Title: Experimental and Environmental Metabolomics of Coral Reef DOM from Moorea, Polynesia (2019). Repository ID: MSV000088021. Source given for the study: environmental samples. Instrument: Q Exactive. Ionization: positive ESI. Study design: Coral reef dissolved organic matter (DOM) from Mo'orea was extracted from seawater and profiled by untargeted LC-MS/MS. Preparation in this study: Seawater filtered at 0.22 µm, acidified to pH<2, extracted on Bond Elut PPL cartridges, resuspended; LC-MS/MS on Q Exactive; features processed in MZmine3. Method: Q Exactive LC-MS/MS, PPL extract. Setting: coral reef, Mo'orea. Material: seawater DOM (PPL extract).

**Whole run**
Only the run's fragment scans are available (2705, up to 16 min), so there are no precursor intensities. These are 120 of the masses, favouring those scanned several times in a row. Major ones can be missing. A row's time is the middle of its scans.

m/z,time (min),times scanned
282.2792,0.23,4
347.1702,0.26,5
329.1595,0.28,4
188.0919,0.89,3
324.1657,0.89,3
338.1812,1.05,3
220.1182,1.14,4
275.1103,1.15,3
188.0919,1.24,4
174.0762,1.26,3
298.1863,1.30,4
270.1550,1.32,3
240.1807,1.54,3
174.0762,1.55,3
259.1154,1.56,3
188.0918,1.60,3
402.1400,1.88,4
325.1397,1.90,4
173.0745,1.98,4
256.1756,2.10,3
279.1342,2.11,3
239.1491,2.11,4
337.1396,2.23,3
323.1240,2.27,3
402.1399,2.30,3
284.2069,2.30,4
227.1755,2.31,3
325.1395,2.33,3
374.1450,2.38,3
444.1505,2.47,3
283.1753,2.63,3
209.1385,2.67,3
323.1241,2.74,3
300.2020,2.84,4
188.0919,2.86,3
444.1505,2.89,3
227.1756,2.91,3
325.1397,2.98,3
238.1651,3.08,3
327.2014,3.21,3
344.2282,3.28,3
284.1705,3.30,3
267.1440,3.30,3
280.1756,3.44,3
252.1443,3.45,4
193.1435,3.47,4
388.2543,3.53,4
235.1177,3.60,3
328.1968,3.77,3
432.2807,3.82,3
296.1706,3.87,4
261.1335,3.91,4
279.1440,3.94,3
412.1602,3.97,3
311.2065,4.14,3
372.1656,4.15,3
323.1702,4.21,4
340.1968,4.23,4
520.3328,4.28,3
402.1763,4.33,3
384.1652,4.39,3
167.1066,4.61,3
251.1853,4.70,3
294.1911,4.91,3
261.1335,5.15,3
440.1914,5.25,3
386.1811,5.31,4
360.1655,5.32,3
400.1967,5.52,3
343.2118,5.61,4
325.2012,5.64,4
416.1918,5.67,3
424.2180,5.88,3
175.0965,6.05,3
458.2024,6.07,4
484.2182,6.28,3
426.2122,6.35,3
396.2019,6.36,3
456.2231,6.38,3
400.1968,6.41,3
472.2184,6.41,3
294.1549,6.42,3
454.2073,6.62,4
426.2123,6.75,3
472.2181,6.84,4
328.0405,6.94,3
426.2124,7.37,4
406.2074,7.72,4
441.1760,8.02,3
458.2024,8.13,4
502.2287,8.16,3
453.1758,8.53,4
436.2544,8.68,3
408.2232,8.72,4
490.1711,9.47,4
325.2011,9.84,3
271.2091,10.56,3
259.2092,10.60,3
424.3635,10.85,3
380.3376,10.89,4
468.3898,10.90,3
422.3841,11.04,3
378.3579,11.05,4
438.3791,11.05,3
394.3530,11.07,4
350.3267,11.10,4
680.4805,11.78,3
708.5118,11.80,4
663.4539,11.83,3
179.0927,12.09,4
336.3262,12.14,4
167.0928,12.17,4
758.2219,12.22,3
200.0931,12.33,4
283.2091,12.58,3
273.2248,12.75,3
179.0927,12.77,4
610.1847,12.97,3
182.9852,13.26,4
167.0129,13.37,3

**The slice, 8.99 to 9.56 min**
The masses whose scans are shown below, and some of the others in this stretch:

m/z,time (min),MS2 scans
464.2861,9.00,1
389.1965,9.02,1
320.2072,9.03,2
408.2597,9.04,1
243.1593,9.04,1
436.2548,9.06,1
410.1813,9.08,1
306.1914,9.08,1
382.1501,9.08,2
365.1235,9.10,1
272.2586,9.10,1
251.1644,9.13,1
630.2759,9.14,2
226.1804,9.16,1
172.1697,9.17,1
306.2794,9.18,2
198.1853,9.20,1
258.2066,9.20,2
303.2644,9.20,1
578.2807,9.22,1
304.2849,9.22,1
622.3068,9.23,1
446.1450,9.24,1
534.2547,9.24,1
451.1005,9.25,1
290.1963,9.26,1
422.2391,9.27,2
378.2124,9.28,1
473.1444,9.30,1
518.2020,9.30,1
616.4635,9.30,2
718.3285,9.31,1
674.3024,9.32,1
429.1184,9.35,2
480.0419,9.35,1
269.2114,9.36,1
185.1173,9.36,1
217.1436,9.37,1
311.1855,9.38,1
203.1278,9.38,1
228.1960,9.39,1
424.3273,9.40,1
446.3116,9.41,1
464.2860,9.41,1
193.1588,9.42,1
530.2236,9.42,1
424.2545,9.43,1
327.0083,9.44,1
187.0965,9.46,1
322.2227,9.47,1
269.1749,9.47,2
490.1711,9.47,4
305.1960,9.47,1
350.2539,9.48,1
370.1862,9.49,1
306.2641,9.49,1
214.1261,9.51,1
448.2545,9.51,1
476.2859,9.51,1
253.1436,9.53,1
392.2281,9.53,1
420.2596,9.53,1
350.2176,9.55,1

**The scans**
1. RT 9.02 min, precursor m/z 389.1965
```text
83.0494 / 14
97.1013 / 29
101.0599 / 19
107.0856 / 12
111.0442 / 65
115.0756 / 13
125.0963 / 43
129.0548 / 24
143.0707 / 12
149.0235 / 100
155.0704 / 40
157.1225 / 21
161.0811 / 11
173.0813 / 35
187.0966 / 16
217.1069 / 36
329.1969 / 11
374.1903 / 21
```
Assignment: Tentative composition C22H29O6+. Estimated probability 0.79.
Fragment ions: 217.1069 C10H17O5+ | 187.0966 C9H15O4+ | 173.0813 C8H13O4+ | 161.0811 C7H13O4+ | 157.1225 C9H17O2+ | 155.0704 C8H11O3+ | 149.0235 C8H5O3+ | 143.0707 C7H11O3+ | 129.0548 C6H9O3+ | 125.0963 C8H13O+ | 115.0756 C6H11O2+ | 111.0442 C6H7O2+ | 107.0856 C8H11+ | 101.0599 C5H9O2+ | 97.1013 C7H13+ | 83.0494 C5H7O+

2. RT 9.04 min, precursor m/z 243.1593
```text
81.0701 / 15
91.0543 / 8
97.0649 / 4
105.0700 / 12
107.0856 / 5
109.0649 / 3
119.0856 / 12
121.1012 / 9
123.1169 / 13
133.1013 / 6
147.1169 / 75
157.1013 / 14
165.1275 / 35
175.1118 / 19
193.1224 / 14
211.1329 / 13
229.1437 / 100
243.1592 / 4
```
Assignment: Tentatively the lipid FA 12:2;O2 methyl ester (C13H22O4, [M+H]+). Estimated probability 0.55.
Fragment ions: 243.1592 precursor | 229.1437 C12H21O4+ (CH2 lost) | 211.1329 C12H19O3+ (CH4O lost) | 193.1224 C12H17O2+ | 175.1118 C12H15O+ | 165.1275 C11H17O+ (C2H6O3 lost) | 157.1013 C12H13+ | 147.1169 C11H15+ | 133.1013 C10H13+ | 123.1169 C9H15+ | 121.1012 C9H13+ | 119.0856 C9H11+ | 107.0856 C8H11+ | 105.0700 C8H9+ | 97.0649 C6H9O+ | 91.0543 C7H7+ | 81.0701 C6H9+

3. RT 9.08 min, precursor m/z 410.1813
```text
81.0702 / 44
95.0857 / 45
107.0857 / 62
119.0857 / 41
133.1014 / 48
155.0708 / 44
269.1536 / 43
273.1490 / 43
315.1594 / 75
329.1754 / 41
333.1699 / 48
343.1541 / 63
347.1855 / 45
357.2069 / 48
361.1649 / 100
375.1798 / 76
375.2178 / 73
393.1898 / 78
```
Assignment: Tentative composition C20H28NO8+. Estimated probability 0.63.
Fragment ions: 333.1699 C19H25O5+ (CH3NO3 lost) | 315.1594 C19H23O4+ (CH5NO4 lost) | 273.1490 C17H21O3+ | 269.1536 C18H21O2+ | 155.0708 C8H11O3+ | 133.1014 C10H13+ | 119.0857 C9H11+ | 107.0857 C8H11+ | 95.0857 C7H11+ | 81.0702 C6H9+

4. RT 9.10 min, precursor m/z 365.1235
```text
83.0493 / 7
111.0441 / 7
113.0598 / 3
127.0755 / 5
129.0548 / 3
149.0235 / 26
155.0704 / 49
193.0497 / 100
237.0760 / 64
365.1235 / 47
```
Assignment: [M+H]+ of C18H20O8; a weak lead is O=C1CCCCC(=O)OCCOC(=O)c2cccc(c2)C(=O)OCCO1 or something close to it. Estimated probability 0.51.
Fragment ions: 365.1235 precursor | 237.0760 C12H13O5+ | 193.0497 C10H9O4+ | 155.0704 C8H11O3+ | 149.0235 C8H5O3+ | 127.0755 C7H11O2+ | 111.0441 C6H7O2+ | 83.0493 C5H7O+
Possible structures for C18H20O8 [M+H]+ (probability): O=C1CCCCC(=O)OCCOC(=O)c2cccc(c2)C(=O)OCCO1, p=0.17 | O=C1CCCCC(=O)OCCOC(=O)c2ccccc2C(=O)OCCO1 (in silico), p=0.04 | other, p=0.79

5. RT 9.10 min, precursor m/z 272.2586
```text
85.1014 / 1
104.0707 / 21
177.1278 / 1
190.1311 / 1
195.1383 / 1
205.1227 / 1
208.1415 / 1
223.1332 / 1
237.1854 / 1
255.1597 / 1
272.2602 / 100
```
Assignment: Ion C16H34NO2+, likely [M+H]+ of C16H33NO2; structure open. Estimated probability 0.86. Likely class: Carboxylic acids and derivatives. A better scan would help confirm this.
Fragment ions: 272.2602 precursor | 104.0707 C4H10NO2+ | 85.1014 C6H13+
Possible structures (probability): 2-(Dodecyldimethylammonio)acetate, CCCCCCCCCCCC[N+](C)(C)CC(=O)[O-] as [M+H]+, p=0.27 | Dodecyl methacrylate, C=C(C)C(=O)OCCCCCCCCCCCC as [M+NH4]+, p=0.03 | other, p=0.70

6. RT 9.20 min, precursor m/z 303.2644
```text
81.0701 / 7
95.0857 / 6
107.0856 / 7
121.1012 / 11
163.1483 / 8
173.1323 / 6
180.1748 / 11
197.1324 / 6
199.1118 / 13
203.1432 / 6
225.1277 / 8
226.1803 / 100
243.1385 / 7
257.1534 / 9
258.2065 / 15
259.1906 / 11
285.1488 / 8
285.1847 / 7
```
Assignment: Tentative composition C16H35N2O3+. Estimated probability 0.60.
Fragment ions: 258.2065 C14H28NO3+ (C2H7N lost) | 226.1803 C13H24NO2+ | 163.1483 C12H19+ | 121.1012 C9H13+ | 107.0856 C8H11+ | 95.0857 C7H11+ | 81.0701 C6H9+

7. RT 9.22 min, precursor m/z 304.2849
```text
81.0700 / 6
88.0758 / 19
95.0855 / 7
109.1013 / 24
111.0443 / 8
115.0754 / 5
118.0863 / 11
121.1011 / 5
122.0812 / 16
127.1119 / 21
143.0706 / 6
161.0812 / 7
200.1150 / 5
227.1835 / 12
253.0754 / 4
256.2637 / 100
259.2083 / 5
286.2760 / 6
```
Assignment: Candidate ion formulas, none certain: C17H38NO3+, score 0.88. If C17H38NO3+: fragments: 256.2637 C16H34NO+, 127.1119 C8H15O+, 122.0812 C4H12NO3+, 121.1011 C9H13+, 118.0863 C5H12NO2+, 115.0754 C6H11O2+, 109.1013 C8H13+, 95.0855 C7H11+, 88.0758 C4H10NO+, 81.0700 C6H9+.

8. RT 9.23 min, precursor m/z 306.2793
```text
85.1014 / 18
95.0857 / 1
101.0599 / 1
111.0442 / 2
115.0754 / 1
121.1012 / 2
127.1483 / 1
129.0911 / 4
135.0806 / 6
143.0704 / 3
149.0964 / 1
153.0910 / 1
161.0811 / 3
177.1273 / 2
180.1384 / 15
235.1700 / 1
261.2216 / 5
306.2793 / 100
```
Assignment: Ion C20H36NO+, likely [M+H]+ of C20H35NO; structure open. Estimated probability 0.76.
Fragment ions: 306.2793 precursor | 261.2216 C18H29O+ (C2H7N lost) | 180.1384 C11H18NO+ | 177.1273 C12H17O+ | 149.0964 C10H13O+ | 135.0806 C9H11O+ | 127.1483 C9H19+ | 121.1012 C9H13+ | 95.0857 C7H11+ | 85.1014 C6H13+

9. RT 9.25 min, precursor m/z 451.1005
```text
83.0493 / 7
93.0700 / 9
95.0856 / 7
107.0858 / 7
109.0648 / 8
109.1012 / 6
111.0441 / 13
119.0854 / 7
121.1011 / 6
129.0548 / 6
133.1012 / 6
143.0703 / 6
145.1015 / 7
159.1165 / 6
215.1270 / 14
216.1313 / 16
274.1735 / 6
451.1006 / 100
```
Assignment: Ion C22H20NaO9+, likely [M+Na]+ of C22H20O9; structure open. Estimated probability 0.92. Likely class: Carboxylic acids and derivatives. This ion alone may not settle the call.
Fragment ions: 451.1006 precursor | 159.1165 C12H15+ | 145.1015 C11H13+ | 143.0703 C7H11O3+ | 133.1012 C10H13+ | 129.0548 C6H9O3+ | 121.1011 C9H13+ | 119.0854 C9H11+ | 111.0441 C6H7O2+ | 109.1012 C8H13+ | 109.0648 C7H9O+ | 107.0858 C8H11+ | 95.0856 C7H11+ | 93.0700 C7H9+ | 83.0493 C5H7O+

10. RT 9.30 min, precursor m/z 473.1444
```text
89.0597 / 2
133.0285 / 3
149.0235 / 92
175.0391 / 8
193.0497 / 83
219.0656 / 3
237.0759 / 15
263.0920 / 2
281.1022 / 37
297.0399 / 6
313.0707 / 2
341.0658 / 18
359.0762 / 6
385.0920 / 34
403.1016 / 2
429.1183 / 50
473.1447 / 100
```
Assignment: [M+H]+ of C24H24O10; a weak lead is O=C1OCCOCCOC(=O)c2cccc(c2)C(=O)OCCOCCOC(=O)c2cccc1c2 or something close to it. Estimated probability 0.52.
Fragment ions: 473.1447 precursor | 429.1183 C22H21O9+ (C2H4O lost) | 385.0920 C20H17O8+ (C4H8O2 lost) | 359.0762 C18H15O8+ | 341.0658 C18H13O7+ | 297.0399 C16H9O6+ | 281.1022 C14H17O6+ | 237.0759 C12H13O5+ | 193.0497 C10H9O4+ | 175.0391 C10H7O3+ | 149.0235 C8H5O3+

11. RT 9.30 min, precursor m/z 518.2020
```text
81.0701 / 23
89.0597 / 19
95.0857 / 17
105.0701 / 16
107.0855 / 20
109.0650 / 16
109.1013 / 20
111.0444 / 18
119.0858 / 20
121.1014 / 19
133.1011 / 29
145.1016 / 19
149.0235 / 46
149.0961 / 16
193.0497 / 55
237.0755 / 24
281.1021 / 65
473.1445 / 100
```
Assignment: Tentative composition C26H32NO10+. Estimated probability 0.63.
Fragment ions: 473.1445 C24H25O10+ (C2H7N lost) | 281.1021 C14H17O6+ | 237.0755 C12H13O5+ | 193.0497 C10H9O4+ | 149.0961 C10H13O+ | 149.0235 C8H5O3+ | 145.1016 C11H13+ | 133.1011 C10H13+ | 121.1014 C9H13+ | 119.0858 C9H11+ | 111.0444 C6H7O2+ | 109.1013 C8H13+ | 109.0650 C7H9O+ | 107.0855 C8H11+ | 105.0701 C8H9+ | 95.0857 C7H11+ | 89.0597 C4H9O2+ | 81.0701 C6H9+

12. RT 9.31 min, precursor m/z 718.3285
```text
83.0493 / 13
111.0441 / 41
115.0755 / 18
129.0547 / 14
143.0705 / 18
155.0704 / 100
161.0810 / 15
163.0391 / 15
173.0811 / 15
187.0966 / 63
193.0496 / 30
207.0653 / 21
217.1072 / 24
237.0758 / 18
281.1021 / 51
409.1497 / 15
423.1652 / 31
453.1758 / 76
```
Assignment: Candidate ion formulas, none certain: C33H52NO16+, score 0.82. The first would be C33H48O16 as [M+NH4]+. If C33H52NO16+: peaks explained: 453.1758 C22H29O10+, 423.1652 C21H27O9+, 409.1497 C20H25O9+, 281.1021 C14H17O6+, 237.0758 C12H13O5+, 217.1072 C10H17O5+, 207.0653 C11H11O4+, 193.0496 C10H9O4+, 187.0966 C9H15O4+, 173.0811 C8H13O4+, 163.0391 C9H7O3+, 161.0810 C7H13O4+, 155.0704 C8H11O3+, 143.0705 C7H11O3+, 129.0547 C6H9O3+, 115.0755 C6H11O2+, 111.0441 C6H7O2+, 83.0493 C5H7O+.

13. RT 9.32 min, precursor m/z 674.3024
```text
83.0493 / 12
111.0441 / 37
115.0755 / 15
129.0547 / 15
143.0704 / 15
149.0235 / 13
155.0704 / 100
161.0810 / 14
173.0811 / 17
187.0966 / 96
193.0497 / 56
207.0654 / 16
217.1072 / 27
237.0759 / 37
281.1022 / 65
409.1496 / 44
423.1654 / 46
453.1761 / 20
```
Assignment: Tentative composition C31H48NO15+. Estimated probability 0.52.
Fragment ions: 453.1761 C22H29O10+ | 423.1654 C21H27O9+ | 409.1496 C20H25O9+ | 281.1022 C14H17O6+ | 237.0759 C12H13O5+ | 217.1072 C10H17O5+ | 207.0654 C11H11O4+ | 193.0497 C10H9O4+ | 187.0966 C9H15O4+ | 173.0811 C8H13O4+ | 161.0810 C7H13O4+ | 155.0704 C8H11O3+ | 149.0235 C8H5O3+ | 143.0704 C7H11O3+ | 129.0547 C6H9O3+ | 115.0755 C6H11O2+ | 111.0441 C6H7O2+ | 83.0493 C5H7O+

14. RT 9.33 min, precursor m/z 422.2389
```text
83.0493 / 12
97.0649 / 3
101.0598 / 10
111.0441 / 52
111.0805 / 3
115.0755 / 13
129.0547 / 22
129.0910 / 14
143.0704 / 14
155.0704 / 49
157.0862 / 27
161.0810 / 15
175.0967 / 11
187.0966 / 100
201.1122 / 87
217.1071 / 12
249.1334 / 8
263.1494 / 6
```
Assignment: Tentative composition C19H36NO9+. This ion alone may not settle the call. Estimated probability 0.50.
Fragment ions: 263.1494 C12H23O6+ | 249.1334 C11H21O6+ | 217.1071 C10H17O5+ | 201.1122 C10H17O4+ | 187.0966 C9H15O4+ | 175.0967 C8H15O4+ | 161.0810 C7H13O4+ | 157.0862 C8H13O3+ | 155.0704 C8H11O3+ | 143.0704 C7H11O3+ | 129.0910 C7H13O2+ | 129.0547 C6H9O3+ | 115.0755 C6H11O2+ | 111.0441 C6H7O2+ | 101.0598 C5H9O2+ | 83.0493 C5H7O+

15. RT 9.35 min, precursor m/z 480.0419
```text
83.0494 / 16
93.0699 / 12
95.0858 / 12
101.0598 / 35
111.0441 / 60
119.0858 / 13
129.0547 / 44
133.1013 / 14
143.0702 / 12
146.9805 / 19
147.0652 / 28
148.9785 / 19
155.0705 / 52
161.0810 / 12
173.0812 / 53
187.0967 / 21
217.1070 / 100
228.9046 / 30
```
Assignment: Fragments with one fitting formula: 161.0810 C7H13O4+, 155.0705 C8H11O3+, 143.0702 C7H11O3+, 133.1013 C10H13+, 129.0547 C6H9O3+, 119.0858 C9H11+, 111.0441 C6H7O2+, 101.0598 C5H9O2+, 95.0858 C7H11+, 93.0699 C7H9+, 83.0494 C5H7O+.

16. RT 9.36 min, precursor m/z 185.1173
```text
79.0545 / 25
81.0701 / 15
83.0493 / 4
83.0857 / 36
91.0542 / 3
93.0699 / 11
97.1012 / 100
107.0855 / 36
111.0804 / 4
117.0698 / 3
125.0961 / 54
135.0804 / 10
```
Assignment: [M+H-H2O]+ of C10H18O4; best candidate, uncertain: COC(=O)CCCCCCCC(=O)O. Estimated probability 0.60.
Fragment ions: 135.0804 C9H11O+ | 125.0961 C8H13O+ (C2H4O2 lost) | 107.0855 C8H11+ (C2H6O3 lost) | 97.1012 C7H13+ (C3H4O3 lost) | 93.0699 C7H9+ (C3H8O3 lost) | 83.0857 C6H11+ | 83.0493 C5H7O+ | 81.0701 C6H9+ | 79.0545 C6H7+
Possible structures for C10H18O4 [M+H-H2O]+ (probability): COC(=O)CCCCCCCC(=O)O, p=0.60 | Sebacic acid, O=C(O)CCCCCCCCC(=O)O, p=0.06 | other, p=0.34

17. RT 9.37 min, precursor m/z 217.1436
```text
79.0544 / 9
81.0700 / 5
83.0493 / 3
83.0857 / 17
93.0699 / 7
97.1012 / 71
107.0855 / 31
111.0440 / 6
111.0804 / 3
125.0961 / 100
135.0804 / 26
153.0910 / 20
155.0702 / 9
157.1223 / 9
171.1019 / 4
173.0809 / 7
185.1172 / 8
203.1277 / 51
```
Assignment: [M+H]+ of C11H20O4, probably Dimethyl azelate, COC(=O)CCCCCCCC(=O)OC. Estimated probability 0.71. Likely class: Fatty Acyls.
Fragment ions: 203.1277 C10H19O4+ (CH2 lost) | 185.1172 C10H17O3+ (CH4O lost) | 173.0809 C8H13O4+ (C3H8 lost) | 157.1223 C9H17O2+ from *CCCCCCCC(=O)OC | 155.0702 C8H11O3+ | 153.0910 C9H13O2+ | 135.0804 C9H11O+ | 125.0961 C8H13O+ (C3H8O3 lost) | 111.0440 C6H7O2+ | 107.0855 C8H11+ | 97.1012 C7H13+ | 93.0699 C7H9+ | 83.0857 C6H11+ | 81.0700 C6H9+ | 79.0544 C6H7+
Possible structures for C11H20O4 [M+H]+ (probability): Dimethyl azelate, COC(=O)CCCCCCCC(=O)OC, p=0.71 | 10-Methoxy-10-oxodecanoic acid, COC(=O)CCCCCCCCC(=O)O, p=0.04 | other, p=0.25

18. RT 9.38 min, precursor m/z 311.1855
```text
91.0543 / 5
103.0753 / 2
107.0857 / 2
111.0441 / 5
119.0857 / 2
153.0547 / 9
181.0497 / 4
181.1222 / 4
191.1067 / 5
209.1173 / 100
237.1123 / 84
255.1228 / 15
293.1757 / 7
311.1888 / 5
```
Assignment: Ion C17H27O5+, likely [M+H]+ of C17H26O5; structure open. Estimated probability 0.82.
Fragment ions: 311.1888 precursor | 293.1757 C17H25O4+ (H2O lost) | 255.1228 C13H19O5+ (C4H8 lost) | 237.1123 C13H17O4+ (C4H10O lost) | 209.1173 C12H17O3+ | 191.1067 C12H15O2+ | 181.0497 C9H9O4+ | 153.0547 C8H9O3+ | 111.0441 C6H7O2+ | 91.0543 C7H7+

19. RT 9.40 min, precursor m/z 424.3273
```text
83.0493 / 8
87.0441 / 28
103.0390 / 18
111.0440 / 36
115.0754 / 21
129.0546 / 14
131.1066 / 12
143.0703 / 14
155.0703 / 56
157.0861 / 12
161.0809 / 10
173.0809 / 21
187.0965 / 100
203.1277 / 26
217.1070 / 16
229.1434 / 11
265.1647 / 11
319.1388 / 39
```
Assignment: Tentative composition C21H46NO7+. Estimated probability 0.53.
Fragment ions: 265.1647 C12H25O6+ | 229.1434 C12H21O4+ | 217.1070 C10H17O5+ | 203.1277 C10H19O4+ | 187.0965 C9H15O4+ | 173.0809 C8H13O4+ | 161.0809 C7H13O4+ | 157.0861 C8H13O3+ | 155.0703 C8H11O3+ | 143.0703 C7H11O3+ | 131.1066 C7H15O2+ | 129.0546 C6H9O3+ | 115.0754 C6H11O2+ | 111.0440 C6H7O2+ | 103.0390 C4H7O3+ | 87.0441 C4H7O2+ | 83.0493 C5H7O+

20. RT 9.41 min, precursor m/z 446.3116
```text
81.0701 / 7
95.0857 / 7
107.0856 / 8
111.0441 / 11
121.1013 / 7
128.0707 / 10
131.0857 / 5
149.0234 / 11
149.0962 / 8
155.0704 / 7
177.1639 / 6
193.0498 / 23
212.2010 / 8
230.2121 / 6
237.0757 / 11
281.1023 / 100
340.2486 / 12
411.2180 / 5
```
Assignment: Fragments with one fitting formula: 155.0704 C8H11O3+, 149.0962 C10H13O+, 131.0857 C10H11+, 128.0707 C6H10NO2+, 121.1013 C9H13+, 111.0441 C6H7O2+, 107.0856 C8H11+, 95.0857 C7H11+, 81.0701 C6H9+.

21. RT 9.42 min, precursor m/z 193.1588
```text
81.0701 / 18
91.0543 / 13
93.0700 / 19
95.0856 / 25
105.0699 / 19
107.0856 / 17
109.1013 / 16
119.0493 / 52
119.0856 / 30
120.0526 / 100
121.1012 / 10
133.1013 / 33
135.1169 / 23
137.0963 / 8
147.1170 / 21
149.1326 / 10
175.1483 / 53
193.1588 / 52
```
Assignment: Composition C13H21O+; not identified further. May be an in-source fragment. Estimated probability 1.00.
Fragment ions: 193.1588 precursor | 175.1483 C13H19+ (H2O lost) | 149.1326 C11H17+ (C2H4O lost) | 147.1170 C11H15+ (C2H6O lost) | 137.0963 C9H13O+ (C4H8 lost) | 135.1169 C10H15+ (C3H6O lost) | 133.1013 C10H13+ (C3H8O lost) | 121.1012 C9H13+ (C4H8O lost) | 119.0856 C9H11+ (C4H10O lost) | 109.1013 C8H13+ (C5H8O lost) | 107.0856 C8H11+ (C5H10O lost) | 105.0699 C8H9+ (C5H12O lost) | 95.0856 C7H11+ (C6H10O lost) | 93.0700 C7H9+ | 91.0543 C7H7+ | 81.0701 C6H9+

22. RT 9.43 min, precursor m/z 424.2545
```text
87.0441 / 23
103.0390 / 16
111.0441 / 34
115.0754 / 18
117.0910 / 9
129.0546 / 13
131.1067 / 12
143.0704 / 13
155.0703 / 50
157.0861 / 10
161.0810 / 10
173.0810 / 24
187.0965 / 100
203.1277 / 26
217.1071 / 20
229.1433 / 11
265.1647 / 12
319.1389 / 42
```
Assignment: Tentative composition C19H38NO9+. Estimated probability 0.56.
Fragment ions: 265.1647 C12H25O6+ | 229.1433 C12H21O4+ | 217.1071 C10H17O5+ | 203.1277 C10H19O4+ | 187.0965 C9H15O4+ | 173.0810 C8H13O4+ | 161.0810 C7H13O4+ | 157.0861 C8H13O3+ | 155.0703 C8H11O3+ | 143.0704 C7H11O3+ | 131.1067 C7H15O2+ | 129.0546 C6H9O3+ | 117.0910 C6H13O2+ | 115.0754 C6H11O2+ | 111.0441 C6H7O2+ | 103.0390 C4H7O3+ | 87.0441 C4H7O2+

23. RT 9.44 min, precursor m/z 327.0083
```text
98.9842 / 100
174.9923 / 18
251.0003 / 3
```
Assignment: Tentative composition C9H19Cl3O4P+. Estimated probability 0.80.
Possible structures for C9H18Cl3O4P [M+H]+ (probability): Tris(2-chloropropyl) phosphate, CC(Cl)COP(=O)(OCC(C)Cl)OCC(C)Cl, p=0.39 | Tris(1-chloro-2-propyl)phosphate, CC(CCl)OP(=O)(OC(C)CCl)OC(C)CCl, p=0.17 | bis(1-chloropropan-2-yl) 2-chloropropyl phosphate, CC(Cl)COP(=O)(OC(C)CCl)OC(C)CCl, p=0.06 | 1-chloropropan-2-yl bis(2-chloropropyl) phosphate, CC(Cl)COP(=O)(OCC(C)Cl)OC(C)CCl, p=0.04 | Tris(3-chloropropyl) phosphate, O=P(OCCCCl)(OCCCCl)OCCCCl, p=0.04 | other, p=0.30

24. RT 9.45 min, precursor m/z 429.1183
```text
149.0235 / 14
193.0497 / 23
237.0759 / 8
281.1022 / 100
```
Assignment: Tentative composition C22H21O9+. Estimated probability 0.82.
Fragment ions: 281.1022 C14H17O6+ | 237.0759 C12H13O5+ | 193.0497 C10H9O4+ | 149.0235 C8H5O3+

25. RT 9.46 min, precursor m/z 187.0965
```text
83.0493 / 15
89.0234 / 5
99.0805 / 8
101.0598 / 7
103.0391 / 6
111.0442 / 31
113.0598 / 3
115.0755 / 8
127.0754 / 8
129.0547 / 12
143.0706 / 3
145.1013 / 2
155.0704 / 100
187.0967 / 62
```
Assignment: Ion C9H15O4+, likely [M+H]+ of C9H14O4; structure open. Estimated probability 0.75.
Fragment ions: 187.0967 precursor | 155.0704 C8H11O3+ (CH4O lost) | 129.0547 C6H9O3+ (C3H6O lost) | 127.0754 C7H11O2+ (C2H4O2 lost) | 115.0755 C6H11O2+ (C3H4O2 lost) | 111.0442 C6H7O2+ (C3H8O2 lost) | 103.0391 C4H7O3+ (C5H8O lost) | 101.0598 C5H9O2+ (C4H6O2 lost) | 99.0805 C6H11O+ (C3H4O3 lost) | 89.0234 C3H5O3+ (C6H10O lost) | 83.0493 C5H7O+

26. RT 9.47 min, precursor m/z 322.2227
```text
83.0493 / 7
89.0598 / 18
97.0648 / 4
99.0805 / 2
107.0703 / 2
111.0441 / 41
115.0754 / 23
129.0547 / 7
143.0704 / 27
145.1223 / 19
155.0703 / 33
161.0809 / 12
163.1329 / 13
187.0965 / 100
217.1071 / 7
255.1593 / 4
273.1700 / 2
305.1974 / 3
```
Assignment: Composition C15H32NO6+; not identified further. Estimated probability 1.00.
Fragment ions: 163.1329 C8H19O3+ | 161.0809 C7H13O4+ | 155.0703 C8H11O3+ | 145.1223 C8H17O2+ | 143.0704 C7H11O3+ | 129.0547 C6H9O3+ | 115.0754 C6H11O2+ | 111.0441 C6H7O2+ | 89.0598 C4H9O2+ | 83.0493 C5H7O+

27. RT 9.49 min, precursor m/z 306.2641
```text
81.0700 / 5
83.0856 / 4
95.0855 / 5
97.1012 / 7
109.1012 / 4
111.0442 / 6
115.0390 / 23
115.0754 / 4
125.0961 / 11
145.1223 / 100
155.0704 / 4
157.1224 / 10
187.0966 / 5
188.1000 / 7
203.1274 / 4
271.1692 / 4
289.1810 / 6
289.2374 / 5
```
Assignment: Tentative composition C16H36NO4+. Estimated probability 0.76.
Fragment ions: 289.2374 C16H33O4+ (NH3 lost) | 157.1224 C9H17O2+ | 145.1223 C8H17O2+ | 125.0961 C8H13O+ | 115.0390 C5H7O3+ | 111.0442 C6H7O2+ | 109.1012 C8H13+ | 97.1012 C7H13+ | 95.0855 C7H11+ | 81.0700 C6H9+

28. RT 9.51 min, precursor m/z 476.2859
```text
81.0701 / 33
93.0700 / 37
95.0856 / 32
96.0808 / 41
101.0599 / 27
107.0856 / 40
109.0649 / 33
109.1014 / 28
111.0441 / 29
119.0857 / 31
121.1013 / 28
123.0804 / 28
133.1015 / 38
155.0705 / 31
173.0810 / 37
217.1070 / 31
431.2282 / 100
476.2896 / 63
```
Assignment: Mass differences fit C2H7N to 431.2282. Candidate ion formulas, none certain: C23H42NO9+, score 0.82. If C23H42NO9+: assigned ions: 431.2282 C21H35O9+, 217.1070 C10H17O5+, 173.0810 C8H13O4+, 155.0705 C8H11O3+, 133.1015 C10H13+, 123.0804 C8H11O+, 121.1013 C9H13+, 119.0857 C9H11+, 111.0441 C6H7O2+, 109.1014 C8H13+, 109.0649 C7H9O+, 107.0856 C8H11+, 101.0599 C5H9O2+, 95.0856 C7H11+, 93.0700 C7H9+, 81.0701 C6H9+.

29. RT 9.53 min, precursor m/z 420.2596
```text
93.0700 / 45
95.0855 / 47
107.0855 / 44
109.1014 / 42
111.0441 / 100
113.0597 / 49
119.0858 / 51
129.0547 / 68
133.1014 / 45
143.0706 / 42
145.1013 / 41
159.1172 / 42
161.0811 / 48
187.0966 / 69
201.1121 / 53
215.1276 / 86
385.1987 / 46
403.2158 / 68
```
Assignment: Ion C20H38NO8+, likely [M+NH4]+ of C20H34O8; structure open. Estimated probability 0.89.
Fragment ions: 215.1276 C11H19O4+ | 201.1121 C10H17O4+ | 187.0966 C9H15O4+ | 161.0811 C7H13O4+ | 159.1172 C12H15+ | 145.1013 C11H13+ | 143.0706 C7H11O3+ | 133.1014 C10H13+ | 129.0547 C6H9O3+ | 119.0858 C9H11+ | 113.0597 C6H9O2+ | 111.0441 C6H7O2+ | 109.1014 C8H13+ | 107.0855 C8H11+ | 95.0855 C7H11+ | 93.0700 C7H9+

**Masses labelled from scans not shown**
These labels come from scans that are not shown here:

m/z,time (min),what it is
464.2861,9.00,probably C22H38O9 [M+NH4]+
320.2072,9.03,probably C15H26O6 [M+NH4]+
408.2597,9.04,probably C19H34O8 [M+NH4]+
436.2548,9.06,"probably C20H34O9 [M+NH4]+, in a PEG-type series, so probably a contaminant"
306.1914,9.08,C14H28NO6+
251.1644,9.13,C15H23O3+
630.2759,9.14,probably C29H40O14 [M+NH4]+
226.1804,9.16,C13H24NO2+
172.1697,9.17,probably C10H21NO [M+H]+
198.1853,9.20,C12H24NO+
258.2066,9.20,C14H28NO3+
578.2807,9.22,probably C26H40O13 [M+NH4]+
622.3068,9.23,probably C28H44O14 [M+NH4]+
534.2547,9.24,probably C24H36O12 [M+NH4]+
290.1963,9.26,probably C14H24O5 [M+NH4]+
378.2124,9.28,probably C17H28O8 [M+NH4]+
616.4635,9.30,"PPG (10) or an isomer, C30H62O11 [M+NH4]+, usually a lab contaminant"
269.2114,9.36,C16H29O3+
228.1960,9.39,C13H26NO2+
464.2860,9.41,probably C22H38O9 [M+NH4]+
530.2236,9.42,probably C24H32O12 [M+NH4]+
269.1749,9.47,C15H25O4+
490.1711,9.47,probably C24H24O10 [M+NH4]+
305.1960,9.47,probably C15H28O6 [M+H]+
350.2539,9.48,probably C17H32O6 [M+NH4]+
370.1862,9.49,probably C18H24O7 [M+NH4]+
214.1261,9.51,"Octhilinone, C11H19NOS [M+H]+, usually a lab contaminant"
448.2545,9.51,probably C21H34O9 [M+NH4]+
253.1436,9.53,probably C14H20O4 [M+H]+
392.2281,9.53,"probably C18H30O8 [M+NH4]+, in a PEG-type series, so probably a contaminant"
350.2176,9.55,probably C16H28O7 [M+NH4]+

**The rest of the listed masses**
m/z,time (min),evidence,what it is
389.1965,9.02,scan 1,tentatively C22H29O6+
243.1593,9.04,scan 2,"tentatively FA 12:2;O2 methyl ester, C13H22O4 [M+H]+"
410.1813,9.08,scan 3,tentatively C20H28NO8+
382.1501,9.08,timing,"probably [M+NH4]+ of the molecule that gives 365.1235 (tentatively O=C1CCCCC(=O)OCCOC(=O)c2cccc(c2)C(=O)OCCO1 or an isomer), usually a lab contaminant"
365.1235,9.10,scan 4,"tentatively O=C1CCCCC(=O)OCCOC(=O)c2cccc(c2)C(=O)OCCO1 or an isomer, C18H20O8 [M+H]+, usually a lab contaminant"
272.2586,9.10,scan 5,probably C16H33NO2 [M+H]+
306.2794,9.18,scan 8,probably C20H35NO [M+H]+
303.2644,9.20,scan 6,tentatively C16H35N2O3+
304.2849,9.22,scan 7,unknown
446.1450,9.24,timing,probably [M+NH4]+ of the molecule that gives 451.1005 (C22H20O9)
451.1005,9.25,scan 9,probably C22H20O9 [M+Na]+
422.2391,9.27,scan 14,tentatively C19H36NO9+
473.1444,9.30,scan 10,"tentatively O=C1OCCOCCOC(=O)c2cccc(c2)C(=O)OCCOCCOC(=O)c2cccc1c2 or an isomer, C24H24O10 [M+H]+, usually a lab contaminant"
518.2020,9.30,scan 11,tentatively C26H32NO10+
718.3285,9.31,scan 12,unknown
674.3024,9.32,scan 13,tentatively C31H48NO15+
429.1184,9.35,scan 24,tentatively C22H21O9+
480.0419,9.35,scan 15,unknown
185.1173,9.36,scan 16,"tentatively COC(=O)CCCCCCCC(=O)O, C10H18O4 [M+H-H2O]+"
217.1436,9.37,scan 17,"likely Dimethyl azelate, C11H20O4 [M+H]+"
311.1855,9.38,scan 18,probably C17H26O5 [M+H]+
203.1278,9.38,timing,probably [M+H]+ of the molecule that gives 185.1173 (tentatively COC(=O)CCCCCCCC(=O)O)
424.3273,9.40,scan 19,tentatively C21H46NO7+
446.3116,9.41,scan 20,unknown
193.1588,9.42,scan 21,C13H21O+
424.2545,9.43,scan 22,tentatively C19H38NO9+
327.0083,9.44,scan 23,tentatively C9H19Cl3O4P+
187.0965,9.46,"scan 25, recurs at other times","probably C9H14O4 [M+H]+ (perhaps background, or a peak's tail)"
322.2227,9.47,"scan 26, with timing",probably [M+NH4]+ of the molecule that gives 305.1960 (C15H28O6)
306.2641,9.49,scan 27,tentatively C16H36NO4+
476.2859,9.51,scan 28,unknown
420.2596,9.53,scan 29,probably C20H34O8 [M+NH4]+

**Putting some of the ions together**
- At 9.10 min, 2 masses probably come from one molecule, tentatively O=C1CCCCC(=O)OCCOC(=O)c2cccc(c2)C(=O)OCCO1 or an isomer (C18H20O8), usually a lab contaminant: 365.1235 [M+H]+ and 382.1501 [M+NH4]+.
- At 9.25 min, 2 masses probably come from one molecule, C22H20O9: 451.1005 [M+Na]+ and 446.1450 [M+NH4]+.
- At 9.36 min, 2 masses probably come from one molecule, tentatively COC(=O)CCCCCCCC(=O)O (C10H18O4): 185.1173 [M+H-H2O]+ and 203.1278 [M+H]+.
- At 9.47 min, 2 masses probably come from one molecule, C15H28O6: 305.1960 [M+H]+ and 322.2227 [M+NH4]+.